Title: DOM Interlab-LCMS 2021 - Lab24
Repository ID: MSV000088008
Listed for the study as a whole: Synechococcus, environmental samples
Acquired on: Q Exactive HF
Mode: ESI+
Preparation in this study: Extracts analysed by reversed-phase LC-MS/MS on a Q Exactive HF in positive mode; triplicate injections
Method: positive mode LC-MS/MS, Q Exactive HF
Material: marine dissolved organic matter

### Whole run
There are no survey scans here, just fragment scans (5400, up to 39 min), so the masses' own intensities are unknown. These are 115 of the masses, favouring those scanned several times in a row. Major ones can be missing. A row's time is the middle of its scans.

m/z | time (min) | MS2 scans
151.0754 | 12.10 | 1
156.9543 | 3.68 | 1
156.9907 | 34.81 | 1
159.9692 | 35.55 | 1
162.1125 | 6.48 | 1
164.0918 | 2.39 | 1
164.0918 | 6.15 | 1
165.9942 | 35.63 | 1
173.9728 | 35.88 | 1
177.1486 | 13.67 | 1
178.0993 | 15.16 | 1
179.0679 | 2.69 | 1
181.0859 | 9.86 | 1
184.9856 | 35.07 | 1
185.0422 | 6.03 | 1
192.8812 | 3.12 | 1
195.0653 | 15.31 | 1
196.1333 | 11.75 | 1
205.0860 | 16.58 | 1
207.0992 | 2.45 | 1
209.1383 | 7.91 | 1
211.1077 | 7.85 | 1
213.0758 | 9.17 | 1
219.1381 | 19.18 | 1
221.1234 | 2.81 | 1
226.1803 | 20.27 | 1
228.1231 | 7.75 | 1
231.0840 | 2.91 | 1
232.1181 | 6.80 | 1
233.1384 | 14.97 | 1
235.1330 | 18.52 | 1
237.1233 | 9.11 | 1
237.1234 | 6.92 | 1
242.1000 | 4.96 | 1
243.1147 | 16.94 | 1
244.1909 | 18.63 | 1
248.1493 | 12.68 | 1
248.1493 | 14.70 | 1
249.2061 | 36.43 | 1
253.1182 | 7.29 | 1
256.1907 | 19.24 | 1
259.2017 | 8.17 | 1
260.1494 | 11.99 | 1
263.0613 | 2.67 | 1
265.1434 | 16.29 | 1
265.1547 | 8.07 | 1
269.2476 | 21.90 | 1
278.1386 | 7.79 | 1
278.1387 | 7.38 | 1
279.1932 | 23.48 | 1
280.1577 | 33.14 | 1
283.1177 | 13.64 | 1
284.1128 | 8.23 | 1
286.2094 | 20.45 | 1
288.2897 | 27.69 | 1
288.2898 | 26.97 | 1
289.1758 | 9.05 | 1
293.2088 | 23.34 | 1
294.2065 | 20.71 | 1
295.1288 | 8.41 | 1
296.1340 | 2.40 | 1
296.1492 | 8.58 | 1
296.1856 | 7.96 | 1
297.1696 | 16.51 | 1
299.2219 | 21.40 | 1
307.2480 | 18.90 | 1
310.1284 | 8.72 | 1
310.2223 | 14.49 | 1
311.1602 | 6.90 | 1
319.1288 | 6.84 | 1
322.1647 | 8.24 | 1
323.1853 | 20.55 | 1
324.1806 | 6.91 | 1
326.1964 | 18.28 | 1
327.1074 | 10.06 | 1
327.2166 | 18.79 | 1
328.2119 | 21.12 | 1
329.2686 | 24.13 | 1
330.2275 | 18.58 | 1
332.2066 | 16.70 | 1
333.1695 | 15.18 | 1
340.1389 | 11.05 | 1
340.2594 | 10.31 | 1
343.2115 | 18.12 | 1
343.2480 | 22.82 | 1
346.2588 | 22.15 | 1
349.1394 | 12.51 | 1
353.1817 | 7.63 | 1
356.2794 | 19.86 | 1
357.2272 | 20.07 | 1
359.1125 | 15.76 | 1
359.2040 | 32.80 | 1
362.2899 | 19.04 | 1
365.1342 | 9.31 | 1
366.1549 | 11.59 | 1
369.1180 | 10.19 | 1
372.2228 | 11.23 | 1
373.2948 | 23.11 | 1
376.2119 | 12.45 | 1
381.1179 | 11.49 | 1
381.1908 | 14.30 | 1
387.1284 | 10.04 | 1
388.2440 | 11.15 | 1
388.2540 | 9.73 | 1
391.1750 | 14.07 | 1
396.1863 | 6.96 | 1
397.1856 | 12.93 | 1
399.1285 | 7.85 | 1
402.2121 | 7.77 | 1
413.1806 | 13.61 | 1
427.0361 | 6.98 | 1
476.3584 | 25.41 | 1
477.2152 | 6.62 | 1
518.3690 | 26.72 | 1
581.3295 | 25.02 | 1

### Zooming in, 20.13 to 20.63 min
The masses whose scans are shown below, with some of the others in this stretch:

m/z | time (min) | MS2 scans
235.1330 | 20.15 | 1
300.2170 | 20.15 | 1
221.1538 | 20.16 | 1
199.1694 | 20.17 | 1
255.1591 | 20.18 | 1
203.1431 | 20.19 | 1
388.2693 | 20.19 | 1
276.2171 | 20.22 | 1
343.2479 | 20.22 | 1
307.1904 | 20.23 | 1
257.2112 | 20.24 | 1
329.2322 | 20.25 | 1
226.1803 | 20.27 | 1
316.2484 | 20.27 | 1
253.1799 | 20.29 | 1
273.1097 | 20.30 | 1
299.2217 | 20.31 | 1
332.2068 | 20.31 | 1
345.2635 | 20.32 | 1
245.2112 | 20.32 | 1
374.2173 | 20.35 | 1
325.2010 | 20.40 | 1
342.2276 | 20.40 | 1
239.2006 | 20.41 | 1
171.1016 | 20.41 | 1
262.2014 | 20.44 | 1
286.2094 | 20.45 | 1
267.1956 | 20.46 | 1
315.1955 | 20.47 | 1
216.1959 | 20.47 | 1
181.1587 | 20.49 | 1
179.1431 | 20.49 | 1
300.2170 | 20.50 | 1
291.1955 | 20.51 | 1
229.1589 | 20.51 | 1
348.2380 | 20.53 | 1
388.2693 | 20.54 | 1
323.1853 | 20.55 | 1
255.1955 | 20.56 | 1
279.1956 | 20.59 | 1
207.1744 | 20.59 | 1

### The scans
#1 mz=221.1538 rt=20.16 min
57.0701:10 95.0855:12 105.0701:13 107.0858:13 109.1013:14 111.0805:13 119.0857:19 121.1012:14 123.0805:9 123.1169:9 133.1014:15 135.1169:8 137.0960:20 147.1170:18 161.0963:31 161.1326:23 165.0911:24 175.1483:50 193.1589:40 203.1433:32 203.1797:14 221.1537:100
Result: Composition C14H21O2+; not identified further.
Peak formulas, by exact mass: 57.0701 C4H9+ loss of C10H12O2 | 95.0855 C7H11+ loss of C7H10O2 | 105.0701 C8H9+ loss of C6H12O2 | 107.0858 C8H11+ loss of C6H10O2 | 109.1013 C8H13+ loss of C6H8O2 | 111.0805 C7H11O+ loss of C7H10O | 119.0857 C9H11+ loss of C5H10O2 | 121.1012 C9H13+ loss of C5H8O2 | 123.0805 C8H11O+ loss of C6H10O | 123.1169 C9H15+ loss of C5H6O2 | 133.1014 C10H13+ loss of C4H8O2 | 135.1169 C10H15+ loss of C4H6O2 | 137.0960 C9H13O+ loss of C5H8O | 147.1170 C11H15+ loss of C3H6O2 | 161.0963 C11H13O+ loss of C3H8O | 161.1326 C12H17+ loss of C2H4O2 | 165.0911 C10H13O2+ loss of C4H8 | 175.1483 C13H19+ loss of CH2O2 | 193.1589 C13H21O+ loss of CO | 203.1433 C14H19O+ loss of H2O | 221.1537 precursor

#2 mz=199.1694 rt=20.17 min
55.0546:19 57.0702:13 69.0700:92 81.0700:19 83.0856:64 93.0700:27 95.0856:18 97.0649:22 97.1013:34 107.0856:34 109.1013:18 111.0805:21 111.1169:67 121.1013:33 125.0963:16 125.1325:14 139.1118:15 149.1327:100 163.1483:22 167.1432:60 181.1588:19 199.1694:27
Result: Composition C12H23O2+; not identified further.
Peak formulas, by exact mass: 55.0546 C4H7+ loss of C8H16O2 | 57.0702 C4H9+ loss of C8H14O2 | 69.0700 C5H9+ loss of C7H14O2 | 81.0700 C6H9+ loss of C6H14O2 | 83.0856 C6H11+ loss of C6H12O2 | 93.0700 C7H9+ | 95.0856 C7H11+ loss of C5H12O2 | 97.0649 C6H9O+ loss of C6H14O | 97.1013 C7H13+ loss of C5H10O2 | 107.0856 C8H11+ | 109.1013 C8H13+ loss of C4H10O2 | 111.0805 C7H11O+ loss of C5H12O | 111.1169 C8H15+ loss of C4H8O2 | 121.1013 C9H13+ | 125.0963 C8H13O+ loss of C4H10O | 125.1325 C9H17+ loss of C3H6O2 | 139.1118 C9H15O+ loss of C3H8O | 149.1327 C11H17+ | 163.1483 C12H19+ loss of 2 H2O | 167.1432 C11H19O+ loss of CH4O | 181.1588 C12H21O+ loss of H2O | 199.1694 precursor

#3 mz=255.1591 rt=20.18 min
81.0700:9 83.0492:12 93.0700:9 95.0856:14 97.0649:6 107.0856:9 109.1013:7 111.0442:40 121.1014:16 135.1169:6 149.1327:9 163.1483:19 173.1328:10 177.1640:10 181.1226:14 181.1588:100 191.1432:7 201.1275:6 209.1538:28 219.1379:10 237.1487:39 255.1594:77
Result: Composition C14H23O4+; not identified further.
Peak formulas, by exact mass: 81.0700 C6H9+ loss of C8H14O4 | 83.0492 C5H7O+ loss of C9H16O3 | 93.0700 C7H9+ loss of C7H14O4 | 95.0856 C7H11+ loss of C7H12O4 | 97.0649 C6H9O+ loss of C8H14O3 | 107.0856 C8H11+ loss of C6H12O4 | 109.1013 C8H13+ loss of C6H10O4 | 111.0442 C6H7O2+ loss of C8H16O2 | 121.1014 C9H13+ loss of C5H10O4 | 135.1169 C10H15+ loss of C4H8O4 | 149.1327 C11H17+ loss of C3H6O4 | 163.1483 C12H19+ loss of C2H4O4 | 173.1328 C13H17+ | 177.1640 C13H21+ loss of CH2O4 | 181.1226 C11H17O2+ loss of C3H6O2 | 181.1588 C12H21O+ loss of C2H2O3 | 191.1432 C13H19O+ loss of CH2O2 + H2O | 201.1275 C14H17O+ loss of 3 H2O | 209.1538 C13H21O2+ loss of CH2O2 | 219.1379 C14H19O2+ loss of 2 H2O | 237.1487 C14H21O3+ loss of H2O | 255.1594 precursor

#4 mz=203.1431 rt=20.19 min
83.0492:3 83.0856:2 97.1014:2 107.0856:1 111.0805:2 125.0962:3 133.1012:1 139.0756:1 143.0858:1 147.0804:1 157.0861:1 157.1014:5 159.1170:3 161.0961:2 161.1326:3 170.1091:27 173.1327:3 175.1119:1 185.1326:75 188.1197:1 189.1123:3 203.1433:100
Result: Composition C14H19O+; not identified further.
Peak formulas, by exact mass: 157.1014 C12H13+ loss of C2H6O | 159.1170 C12H15+ loss of C2H4O | 170.1091 C13H14+• | 173.1327 C13H17+ loss of CH2O | 185.1326 C14H17+ loss of H2O | 203.1433 precursor

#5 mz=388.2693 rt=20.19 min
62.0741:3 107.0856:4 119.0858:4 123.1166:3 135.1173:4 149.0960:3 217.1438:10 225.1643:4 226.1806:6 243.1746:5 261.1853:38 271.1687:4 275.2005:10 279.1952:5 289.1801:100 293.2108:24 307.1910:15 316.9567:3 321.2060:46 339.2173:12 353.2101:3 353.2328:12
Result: Ion C20H38NO6+, likely [M+NH4]+ of C20H34O6; structure open.
Peak formulas, by exact mass: 107.0856 C8H11+ | 119.0858 C9H11+ | 217.1438 C11H21O4+ loss of C9H17NO2 | 226.1806 C13H24NO2+ loss of C7H14O4 | 243.1746 C17H23O+ | 261.1853 C17H25O2+ | 271.1687 C18H23O2+ | 275.2005 C18H27O2+ | 279.1952 C17H27O3+ | 289.1801 C18H25O3+ | 293.2108 C18H29O3+ | 307.1910 C18H27O4+ | 321.2060 C19H29O4+ | 339.2173 C19H31O5+ | 353.2328 C20H33O5+ loss of H2O + NH3

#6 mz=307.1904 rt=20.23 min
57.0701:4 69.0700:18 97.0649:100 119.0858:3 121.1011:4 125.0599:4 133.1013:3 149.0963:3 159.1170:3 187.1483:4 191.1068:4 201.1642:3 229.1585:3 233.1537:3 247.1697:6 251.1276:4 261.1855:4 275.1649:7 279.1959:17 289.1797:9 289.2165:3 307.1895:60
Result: Composition C18H27O4+; not identified further.
Peak formulas, by exact mass: 69.0700 C5H9+ | 97.0649 C6H9O+ | 121.1011 C9H13+ loss of C9H14O4 | 191.1068 C12H15O2+ loss of C6H12O2 | 247.1697 C16H23O2+ loss of C2H4O2 | 261.1855 C17H25O2+ loss of CH2O2 | 275.1649 C17H23O3+ loss of CH4O | 279.1959 C17H27O3+ loss of CO | 289.1797 C18H25O3+ loss of H2O | 307.1895 precursor

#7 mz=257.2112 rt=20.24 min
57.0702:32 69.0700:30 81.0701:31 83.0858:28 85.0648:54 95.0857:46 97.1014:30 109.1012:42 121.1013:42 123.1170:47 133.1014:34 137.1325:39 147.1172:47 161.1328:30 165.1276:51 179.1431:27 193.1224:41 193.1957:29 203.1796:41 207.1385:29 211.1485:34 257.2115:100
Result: Ion formula probably C15H29O3+.
Peak formulas, by exact mass: 57.0702 C4H9+ | 69.0700 C5H9+ loss of C10H20O3 | 81.0701 C6H9+ loss of C9H20O3 | 83.0858 C6H11+ loss of C9H18O3 | 85.0648 C5H9O+ loss of C10H20O2 | 95.0857 C7H11+ loss of C8H18O3 | 97.1014 C7H13+ loss of C8H16O3 | 109.1012 C8H13+ loss of C7H16O3 | 121.1013 C9H13+ | 123.1170 C9H15+ loss of C6H14O3 | 133.1014 C10H13+ | 137.1325 C10H17+ loss of C5H12O3 | 161.1328 C12H17+ | 179.1431 C12H19O+ | 193.1957 C14H25+ loss of CH2O2 + H2O | 203.1796 C15H23+ loss of 3 H2O | 257.2115 precursor

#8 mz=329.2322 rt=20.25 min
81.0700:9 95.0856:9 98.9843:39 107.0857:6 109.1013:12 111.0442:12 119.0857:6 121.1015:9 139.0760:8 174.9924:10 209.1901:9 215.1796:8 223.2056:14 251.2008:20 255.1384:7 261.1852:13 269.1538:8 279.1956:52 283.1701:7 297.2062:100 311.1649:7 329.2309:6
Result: Composition C18H33O5+; not identified further.
Peak formulas, by exact mass: 81.0700 C6H9+ | 95.0856 C7H11+ | 107.0857 C8H11+ | 109.1013 C8H13+ | 111.0442 C6H7O2+ | 119.0857 C9H11+ | 121.1015 C9H13+ | 139.0760 C8H11O2+ loss of C10H22O3 | 209.1901 C14H25O+ loss of C4H8O4 | 215.1796 C16H23+ | 223.2056 C15H27O+ loss of C3H6O4 | 251.2008 C16H27O2+ loss of C2H6O3 | 261.1852 C17H25O2+ | 279.1956 C17H27O3+ | 297.2062 C17H29O4+ loss of CH4O | 329.2309 precursor

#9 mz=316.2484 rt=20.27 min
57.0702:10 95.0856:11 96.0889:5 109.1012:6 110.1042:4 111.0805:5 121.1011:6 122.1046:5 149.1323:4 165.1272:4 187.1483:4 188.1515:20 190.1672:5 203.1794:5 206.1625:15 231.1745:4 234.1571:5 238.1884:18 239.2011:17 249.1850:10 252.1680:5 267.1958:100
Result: Ion C17H34NO4+, likely [M+NH4]+ of C17H30O4; structure open.
Peak formulas, by exact mass: 57.0702 C4H9+ | 95.0856 C7H11+ | 109.1012 C8H13+ | 111.0805 C7H11O+ | 121.1011 C9H13+ | 149.1323 C11H17+ | 165.1272 C11H17O+ | 187.1483 C14H19+ | 203.1794 C15H23+ | 231.1745 C16H23O+ | 239.2011 C15H27O2+ loss of C2H7NO2 | 249.1850 C16H25O2+ | 267.1958 C16H27O3+

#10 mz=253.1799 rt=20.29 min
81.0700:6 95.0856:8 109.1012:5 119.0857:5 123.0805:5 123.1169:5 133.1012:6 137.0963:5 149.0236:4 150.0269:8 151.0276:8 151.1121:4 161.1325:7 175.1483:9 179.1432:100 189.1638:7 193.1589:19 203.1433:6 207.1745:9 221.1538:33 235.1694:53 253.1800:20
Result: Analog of Methyl jasmonate (CCC=CCC1C(=O)CCC1CC(=O)OC); mass difference +28.0313, +C2H4. 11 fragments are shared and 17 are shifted. That gives C15H24O3 ([M+H]+). The scaffold is a hypothesis.
Peak formulas, by exact mass: 81.0700 C6H9+ loss of C9H16O3 | 95.0856 C7H11+ loss of C8H14O3 | 109.1012 C8H13+ loss of C7H12O3 | 119.0857 C9H11+ loss of C6H14O3 | 123.0805 C8H11O+ loss of C7H14O2 | 123.1169 C9H15+ loss of C6H10O3 | 133.1012 C10H13+ loss of C5H12O3 | 137.0963 C9H13O+ loss of C6H12O2 | 151.1121 C10H15O+ loss of C5H10O2 | 161.1325 C12H17+ loss of C3H8O3 | 175.1483 C13H19+ loss of C2H6O3 | 179.1432 C12H19O+ loss of C3H6O2 | 189.1638 C14H21+ loss of CH2O2 + H2O | 193.1589 C13H21O+ loss of C2H4O2 | 203.1433 C14H19O+ | 221.1538 C14H21O2+ loss of CH4O | 235.1694 C15H23O2+ loss of H2O | 253.1800 precursor

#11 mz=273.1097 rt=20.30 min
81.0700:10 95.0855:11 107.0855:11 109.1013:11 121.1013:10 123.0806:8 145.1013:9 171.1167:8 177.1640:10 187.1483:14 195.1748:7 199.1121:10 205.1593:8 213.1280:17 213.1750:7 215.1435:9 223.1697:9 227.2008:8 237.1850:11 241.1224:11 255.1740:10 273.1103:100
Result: Composition C14H18NaO4+; not identified further. This ion alone may not settle the call.

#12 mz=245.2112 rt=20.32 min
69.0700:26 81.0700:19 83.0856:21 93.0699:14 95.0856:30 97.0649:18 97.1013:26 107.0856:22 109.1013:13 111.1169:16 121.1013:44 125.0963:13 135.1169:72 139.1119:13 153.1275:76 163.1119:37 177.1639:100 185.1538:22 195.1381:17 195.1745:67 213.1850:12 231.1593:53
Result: Ion C14H29O3+, likely [M+H]+ of C14H28O3; structure open.
Peak formulas, by exact mass: 69.0700 C5H9+ loss of C9H20O3 | 81.0700 C6H9+ | 83.0856 C6H11+ loss of C8H18O3 | 93.0699 C7H9+ | 95.0856 C7H11+ | 97.0649 C6H9O+ | 97.1013 C7H13+ loss of C7H16O3 | 107.0856 C8H11+ | 109.1013 C8H13+ | 111.1169 C8H15+ loss of C6H14O3 | 121.1013 C9H13+ | 125.0963 C8H13O+ | 177.1639 C13H21+ | 185.1538 C11H21O2+ loss of C3H8O | 195.1745 C13H23O+ | 213.1850 C13H25O2+ loss of CH4O

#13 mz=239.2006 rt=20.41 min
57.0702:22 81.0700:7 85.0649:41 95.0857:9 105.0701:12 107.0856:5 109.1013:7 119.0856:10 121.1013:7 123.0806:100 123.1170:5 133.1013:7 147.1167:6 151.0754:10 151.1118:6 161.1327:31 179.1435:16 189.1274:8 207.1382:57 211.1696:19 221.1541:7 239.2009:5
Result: Ion C15H27O2+, likely [M+H]+ of C15H26O2; structure open.
Peak formulas, by exact mass: 57.0702 C4H9+ loss of C11H18O2 | 81.0700 C6H9+ loss of C9H18O2 | 85.0649 C5H9O+ loss of C10H18O | 95.0857 C7H11+ loss of C8H16O2 | 105.0701 C8H9+ | 107.0856 C8H11+ loss of C7H16O2 | 109.1013 C8H13+ loss of C7H14O2 | 119.0856 C9H11+ | 121.1013 C9H13+ loss of C6H14O2 | 123.0806 C8H11O+ loss of C7H16O | 123.1170 C9H15+ loss of C6H12O2 | 151.1118 C10H15O+ loss of C5H12O | 161.1327 C12H17+ | 179.1435 C12H19O+ loss of C3H8O | 211.1696 C13H23O2+ loss of C2H4 | 239.2009 precursor

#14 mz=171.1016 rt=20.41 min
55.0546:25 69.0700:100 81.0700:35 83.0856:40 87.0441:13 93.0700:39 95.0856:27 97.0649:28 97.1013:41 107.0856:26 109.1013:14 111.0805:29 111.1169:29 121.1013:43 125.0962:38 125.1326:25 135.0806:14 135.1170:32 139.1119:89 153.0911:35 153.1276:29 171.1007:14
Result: Level 3: related to the [M+H]+ ion of Allyl hexanoate, C=CCOC(=O)CCCCC, with +O -H2 (+13.9793 Da). 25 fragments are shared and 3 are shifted. So [M+H]+ of C9H14O3. The scaffold is a hypothesis.
Peak formulas, by exact mass: 55.0546 C4H7+ loss of C5H8O3 | 69.0700 C5H9+ loss of C4H6O3 | 81.0700 C6H9+ loss of C3H6O3 | 83.0856 C6H11+ loss of C3H4O3 | 87.0441 C4H7O2+ loss of C5H8O | 93.0700 C7H9+ loss of C2H6O3 | 95.0856 C7H11+ loss of C2H4O3 | 97.0649 C6H9O+ loss of C3H6O2 | 97.1013 C7H13+ loss of C2H2O3 | 111.0805 C7H11O+ loss of C2H4O2 | 125.0962 C8H13O+ loss of CH2O2 | 135.0806 C9H11O+ loss of 2 H2O | 153.0911 C9H13O2+ loss of H2O | 171.1007 precursor

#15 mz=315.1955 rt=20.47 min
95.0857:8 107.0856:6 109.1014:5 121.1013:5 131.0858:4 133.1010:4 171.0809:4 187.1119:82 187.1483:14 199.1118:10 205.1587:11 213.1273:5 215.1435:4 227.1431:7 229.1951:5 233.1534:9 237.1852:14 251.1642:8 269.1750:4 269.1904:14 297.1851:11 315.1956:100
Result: Composition C20H27O3+; not identified further. Likely class: Prenol lipids.
Peak formulas, by exact mass: 95.0857 C7H11+ | 107.0856 C8H11+ | 109.1014 C8H13+ | 121.1013 C9H13+ loss of C11H14O3 | 131.0858 C10H11+ loss of C10H16O3 | 133.1010 C10H13+ loss of C10H14O3 | 171.0809 C12H11O+ loss of C8H16O2 | 187.1119 C13H15O+ loss of C7H12O2 | 187.1483 C14H19+ loss of C6H8O3 | 199.1118 C14H15O+ loss of C6H12O2 | 205.1587 C14H21O+ loss of C6H6O2 | 213.1273 C15H17O+ loss of C5H10O2 | 215.1435 C15H19O+ loss of C5H8O2 | 227.1431 C16H19O+ loss of C4H8O2 | 229.1951 C17H25+ loss of C3H2O3 | 233.1534 C15H21O2+ loss of C5H6O | 251.1642 C15H23O3+ loss of C5H4 | 269.1904 C19H25O+ loss of CH2O2 | 297.1851 C20H25O2+ loss of H2O | 315.1956 precursor

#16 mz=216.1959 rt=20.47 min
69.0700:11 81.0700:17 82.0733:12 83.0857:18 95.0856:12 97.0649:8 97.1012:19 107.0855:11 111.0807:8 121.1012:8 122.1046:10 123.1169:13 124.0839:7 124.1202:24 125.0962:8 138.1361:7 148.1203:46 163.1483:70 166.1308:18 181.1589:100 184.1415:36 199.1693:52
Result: Ion C12H26NO2+, likely [M+NH4]+ of C12H22O2; structure open.
Peak formulas, by exact mass: 69.0700 C5H9+ loss of C7H17NO2 | 81.0700 C6H9+ | 83.0857 C6H11+ loss of C6H15NO2 | 95.0856 C7H11+ | 97.0649 C6H9O+ | 97.1012 C7H13+ loss of C5H13NO2 | 107.0855 C8H11+ | 111.0807 C7H11O+ | 121.1012 C9H13+ | 123.1169 C9H15+ | 163.1483 C12H19+ loss of 2 H2O + NH3 | 181.1589 C12H21O+ loss of H2O + NH3 | 199.1693 C12H23O2+ loss of NH3

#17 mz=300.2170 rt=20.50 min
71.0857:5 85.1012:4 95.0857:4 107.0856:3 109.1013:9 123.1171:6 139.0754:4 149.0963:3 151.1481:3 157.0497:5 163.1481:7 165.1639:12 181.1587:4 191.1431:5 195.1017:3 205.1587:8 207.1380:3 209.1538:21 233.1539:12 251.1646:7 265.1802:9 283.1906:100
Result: Composition C16H30NO4+; not identified further.
Peak formulas, by exact mass: 71.0857 C5H11+ | 85.1012 C6H13+ | 95.0857 C7H11+ | 109.1013 C8H13+ loss of C8H17NO4 | 123.1171 C9H15+ loss of C7H15NO4 | 157.0497 C7H9O4+ loss of C9H21N | 163.1481 C12H19+ loss of C4H11NO4 | 165.1639 C12H21+ loss of C4H9NO4 | 191.1431 C13H19O+ | 205.1587 C14H21O+ | 209.1538 C13H21O2+ loss of C3H9NO2 | 233.1539 C15H21O2+ | 251.1646 C15H23O3+ | 265.1802 C16H25O3+ loss of H2O + NH3 | 283.1906 C16H27O4+ loss of NH3

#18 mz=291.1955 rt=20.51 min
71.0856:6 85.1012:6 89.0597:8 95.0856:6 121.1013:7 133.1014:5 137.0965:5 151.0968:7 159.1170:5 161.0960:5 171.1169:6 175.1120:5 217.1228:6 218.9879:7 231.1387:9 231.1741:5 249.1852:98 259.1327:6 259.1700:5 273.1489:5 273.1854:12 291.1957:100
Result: Composition C18H27O3+; not identified further.
Peak formulas, by exact mass: 71.0856 C5H11+ | 85.1012 C6H13+ | 95.0856 C7H11+ loss of C11H16O3 | 121.1013 C9H13+ loss of C9H14O3 | 133.1014 C10H13+ loss of C8H14O3 | 137.0965 C9H13O+ loss of C9H14O2 | 159.1170 C12H15+ loss of C6H12O3 | 161.0960 C11H13O+ loss of C7H14O2 | 171.1169 C13H15+ loss of C5H12O3 | 175.1120 C12H15O+ loss of C6H12O2 | 217.1228 C14H17O2+ loss of C4H10O | 231.1387 C15H19O2+ loss of C3H8O | 231.1741 C16H23O+ loss of C2H4O2 | 249.1852 C16H25O2+ loss of C2H2O | 259.1700 C17H23O2+ loss of CH4O | 273.1854 C18H25O2+ loss of H2O | 291.1957 precursor

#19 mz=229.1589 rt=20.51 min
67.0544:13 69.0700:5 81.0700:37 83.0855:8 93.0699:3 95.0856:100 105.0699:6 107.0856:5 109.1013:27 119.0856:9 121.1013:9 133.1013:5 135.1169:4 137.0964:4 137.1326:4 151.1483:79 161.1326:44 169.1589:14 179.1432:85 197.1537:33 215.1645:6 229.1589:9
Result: Ion formula probably C16H21O+.
Peak formulas, by exact mass: 67.0544 C5H7+ loss of C11H14O | 69.0700 C5H9+ loss of C11H12O | 81.0700 C6H9+ loss of C10H12O | 83.0855 C6H11+ loss of C10H10O | 95.0856 C7H11+ loss of C9H10O | 105.0699 C8H9+ loss of C8H12O | 107.0856 C8H11+ loss of C8H10O | 109.1013 C8H13+ loss of C8H8O | 119.0856 C9H11+ loss of C7H10O | 121.1013 C9H13+ loss of C7H8O | 133.1013 C10H13+ loss of C6H8O | 137.0964 C9H13O+ loss of C7H8 | 137.1326 C10H17+ loss of C6H4O | 161.1326 C12H17+ loss of C4H4O | 179.1432 C12H19O+ loss of C4H2 | 229.1589 precursor

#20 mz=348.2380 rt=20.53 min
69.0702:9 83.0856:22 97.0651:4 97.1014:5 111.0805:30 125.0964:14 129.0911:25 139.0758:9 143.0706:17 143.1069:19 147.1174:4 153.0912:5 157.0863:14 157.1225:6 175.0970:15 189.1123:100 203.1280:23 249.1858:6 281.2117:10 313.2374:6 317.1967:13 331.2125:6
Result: Ion C17H34NO6+, likely [M+NH4]+ of C17H30O6; structure open.
Peak formulas, by exact mass: 69.0702 C5H9+ | 83.0856 C6H11+ | 97.0651 C6H9O+ | 97.1014 C7H13+ | 111.0805 C7H11O+ | 125.0964 C8H13O+ | 129.0911 C7H13O2+ | 139.0758 C8H11O2+ | 143.0706 C7H11O3+ | 143.1069 C8H15O2+ | 147.1174 C11H15+ | 153.0912 C9H13O2+ | 157.0863 C8H13O3+ loss of C9H21NO3 | 157.1225 C9H17O2+ loss of C8H17NO4 | 175.0970 C8H15O4+ loss of C9H19NO2 | 189.1123 C9H17O4+ loss of C8H17NO2 | 203.1280 C10H19O4+ loss of C7H15NO2 | 249.1858 C16H25O2+ | 317.1967 C16H29O6+ loss of CH5N | 331.2125 C17H31O6+ loss of NH3

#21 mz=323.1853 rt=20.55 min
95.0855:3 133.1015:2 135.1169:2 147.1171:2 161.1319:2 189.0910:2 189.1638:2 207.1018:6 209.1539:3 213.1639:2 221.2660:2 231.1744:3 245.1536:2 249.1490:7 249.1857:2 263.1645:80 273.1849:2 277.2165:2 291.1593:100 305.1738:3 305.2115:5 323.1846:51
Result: Ion C18H27O5+, likely [M+H]+ of C18H26O5; structure open.
Peak formulas, by exact mass: 207.1018 C12H15O3+ loss of C6H12O2 | 249.1490 C15H21O3+ loss of C3H6O2 | 263.1645 C16H23O3+ loss of C2H4O2 | 291.1593 C17H23O4+ loss of CH4O | 323.1846 precursor

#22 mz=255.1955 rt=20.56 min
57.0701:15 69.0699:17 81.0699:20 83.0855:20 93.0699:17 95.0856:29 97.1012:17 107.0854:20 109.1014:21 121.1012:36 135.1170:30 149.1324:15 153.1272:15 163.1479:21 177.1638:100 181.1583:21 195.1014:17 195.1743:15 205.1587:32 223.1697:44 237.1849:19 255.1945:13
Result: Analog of Methyl jasmonate (CCC=CCC1C(=O)CCC1CC(=O)OC); mass difference +30.0470, +C2H6. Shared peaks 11, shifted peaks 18. That gives C15H26O3 ([M+H]+). Treat the relationship as a lead only.
Peak formulas, by exact mass: 57.0701 C4H9+ loss of C11H18O3 | 69.0699 C5H9+ loss of C10H18O3 | 81.0699 C6H9+ loss of C9H18O3 | 83.0855 C6H11+ loss of C9H16O3 | 93.0699 C7H9+ loss of C8H18O3 | 95.0856 C7H11+ loss of C8H16O3 | 97.1012 C7H13+ loss of C8H14O3 | 107.0854 C8H11+ loss of C7H16O3 | 109.1014 C8H13+ loss of C7H14O3 | 121.1012 C9H13+ loss of C6H14O3 | 135.1170 C10H15+ loss of C5H12O3 | 149.1324 C11H17+ loss of C4H10O3 | 153.1272 C10H17O+ loss of C5H10O2 | 163.1479 C12H19+ loss of C3H8O3 | 177.1638 C13H21+ loss of C2H6O3 | 181.1583 C12H21O+ loss of C3H6O2 | 195.1743 C13H23O+ loss of C2H4O2 | 205.1587 C14H21O+ | 223.1697 C14H23O2+ loss of CH4O | 237.1849 C15H25O2+ loss of H2O | 255.1945 precursor

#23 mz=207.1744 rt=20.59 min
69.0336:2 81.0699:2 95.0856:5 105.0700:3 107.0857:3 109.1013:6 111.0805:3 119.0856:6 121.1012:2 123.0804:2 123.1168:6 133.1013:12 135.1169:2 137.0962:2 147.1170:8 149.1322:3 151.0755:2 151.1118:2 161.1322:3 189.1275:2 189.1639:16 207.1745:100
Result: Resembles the [M+H]+ spectrum of b-Caryophyllene oxide (C=C1CCC2OC2(C)CCC2C1CC2(C)C, m/z 221.1900); the precursor differs by -CH2. (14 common, 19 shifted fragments) Likely C14H22O, observed as [M+H]+. Reads as one CH2 fewer (demethylated form or lower homolog). The formula is firmer than the structure.
Peak formulas, by exact mass: 69.0336 C4H5O+ loss of C10H18 | 81.0699 C6H9+ loss of C8H14O | 95.0856 C7H11+ loss of C7H12O | 105.0700 C8H9+ loss of C6H14O | 107.0857 C8H11+ loss of C6H12O | 109.1013 C8H13+ loss of C6H10O | 111.0805 C7H11O+ loss of C7H12 | 119.0856 C9H11+ loss of C5H12O | 121.1012 C9H13+ loss of C5H10O | 123.0804 C8H11O+ loss of C6H12 | 123.1168 C9H15+ loss of C5H8O | 133.1013 C10H13+ loss of C4H10O | 135.1169 C10H15+ loss of C4H8O | 137.0962 C9H13O+ loss of C5H10 | 147.1170 C11H15+ loss of C3H8O | 149.1322 C11H17+ loss of C3H6O | 151.1118 C10H15O+ loss of C4H8 | 161.1322 C12H17+ loss of C2H6O | 189.1639 C14H21+ loss of H2O | 207.1745 precursor

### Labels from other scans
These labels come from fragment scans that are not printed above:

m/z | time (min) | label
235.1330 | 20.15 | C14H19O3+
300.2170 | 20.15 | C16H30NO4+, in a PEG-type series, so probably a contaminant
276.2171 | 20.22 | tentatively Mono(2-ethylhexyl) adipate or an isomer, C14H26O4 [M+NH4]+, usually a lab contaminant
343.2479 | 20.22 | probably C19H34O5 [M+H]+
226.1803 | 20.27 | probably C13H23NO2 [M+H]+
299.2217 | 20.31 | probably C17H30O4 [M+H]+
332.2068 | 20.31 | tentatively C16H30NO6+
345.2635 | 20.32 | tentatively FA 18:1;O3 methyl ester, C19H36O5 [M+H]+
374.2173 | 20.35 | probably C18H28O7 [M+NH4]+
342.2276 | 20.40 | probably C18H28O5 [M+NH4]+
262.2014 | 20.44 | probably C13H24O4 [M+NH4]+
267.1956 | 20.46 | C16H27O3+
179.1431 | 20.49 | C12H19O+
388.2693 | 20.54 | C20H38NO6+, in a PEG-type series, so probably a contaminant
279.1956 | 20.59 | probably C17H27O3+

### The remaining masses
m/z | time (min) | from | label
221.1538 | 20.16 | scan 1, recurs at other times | C14H21O2+ (perhaps background, or a peak's tail)
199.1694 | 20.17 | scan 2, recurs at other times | C12H23O2+ (perhaps background, or a peak's tail)
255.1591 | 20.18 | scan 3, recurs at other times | C14H23O4+ (perhaps background, or a peak's tail)
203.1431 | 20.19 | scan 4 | C14H19O+
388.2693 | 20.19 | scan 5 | probably C20H34O6 [M+NH4]+, in a PEG-type series, so probably a contaminant
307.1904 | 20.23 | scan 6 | C18H27O4+
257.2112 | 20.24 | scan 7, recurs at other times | tentatively C15H29O3+ (perhaps background, or a peak's tail)
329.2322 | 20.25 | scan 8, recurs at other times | C18H33O5+ (perhaps background, or a peak's tail)
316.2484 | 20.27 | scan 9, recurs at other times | probably C17H30O4 [M+NH4]+ (perhaps background, or a peak's tail)
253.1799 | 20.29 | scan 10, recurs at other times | probably C15H24O3 [M+H]+ (perhaps background, or a peak's tail)
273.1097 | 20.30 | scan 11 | probably C14H18NaO4+
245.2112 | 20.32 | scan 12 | probably C14H28O3 [M+H]+
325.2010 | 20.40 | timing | probably [M+H]+ of the molecule that gives 342.2276 (C18H28O5)
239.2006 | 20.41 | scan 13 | probably C15H26O2 [M+H]+
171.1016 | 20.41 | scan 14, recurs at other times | probably C9H14O3 [M+H]+ (perhaps background, or a peak's tail)
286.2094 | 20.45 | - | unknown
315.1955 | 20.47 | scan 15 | C20H27O3+
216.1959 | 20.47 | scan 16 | probably C12H22O2 [M+NH4]+
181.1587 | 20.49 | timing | probably [M+H-H2O]+ of the molecule that gives 216.1959 (C12H22O2)
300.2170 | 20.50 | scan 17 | C16H30NO4+, in a PEG-type series, so probably a contaminant
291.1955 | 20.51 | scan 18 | C18H27O3+
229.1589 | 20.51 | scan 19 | tentatively C16H21O+
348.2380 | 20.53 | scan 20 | probably C17H30O6 [M+NH4]+
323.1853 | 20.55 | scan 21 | probably C18H26O5 [M+H]+
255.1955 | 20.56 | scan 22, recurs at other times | probably C15H26O3 [M+H]+ (perhaps background, or a peak's tail)
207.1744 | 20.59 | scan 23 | probably C14H22O [M+H]+

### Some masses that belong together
- At 20.40 min, 2 masses probably come from one molecule, C18H28O5: 342.2276 [M+NH4]+ and 325.2010 [M+H]+.
- At 20.47 min, 2 masses probably come from one molecule, C12H22O2: 216.1959 [M+NH4]+ and 181.1587 [M+H-H2O]+.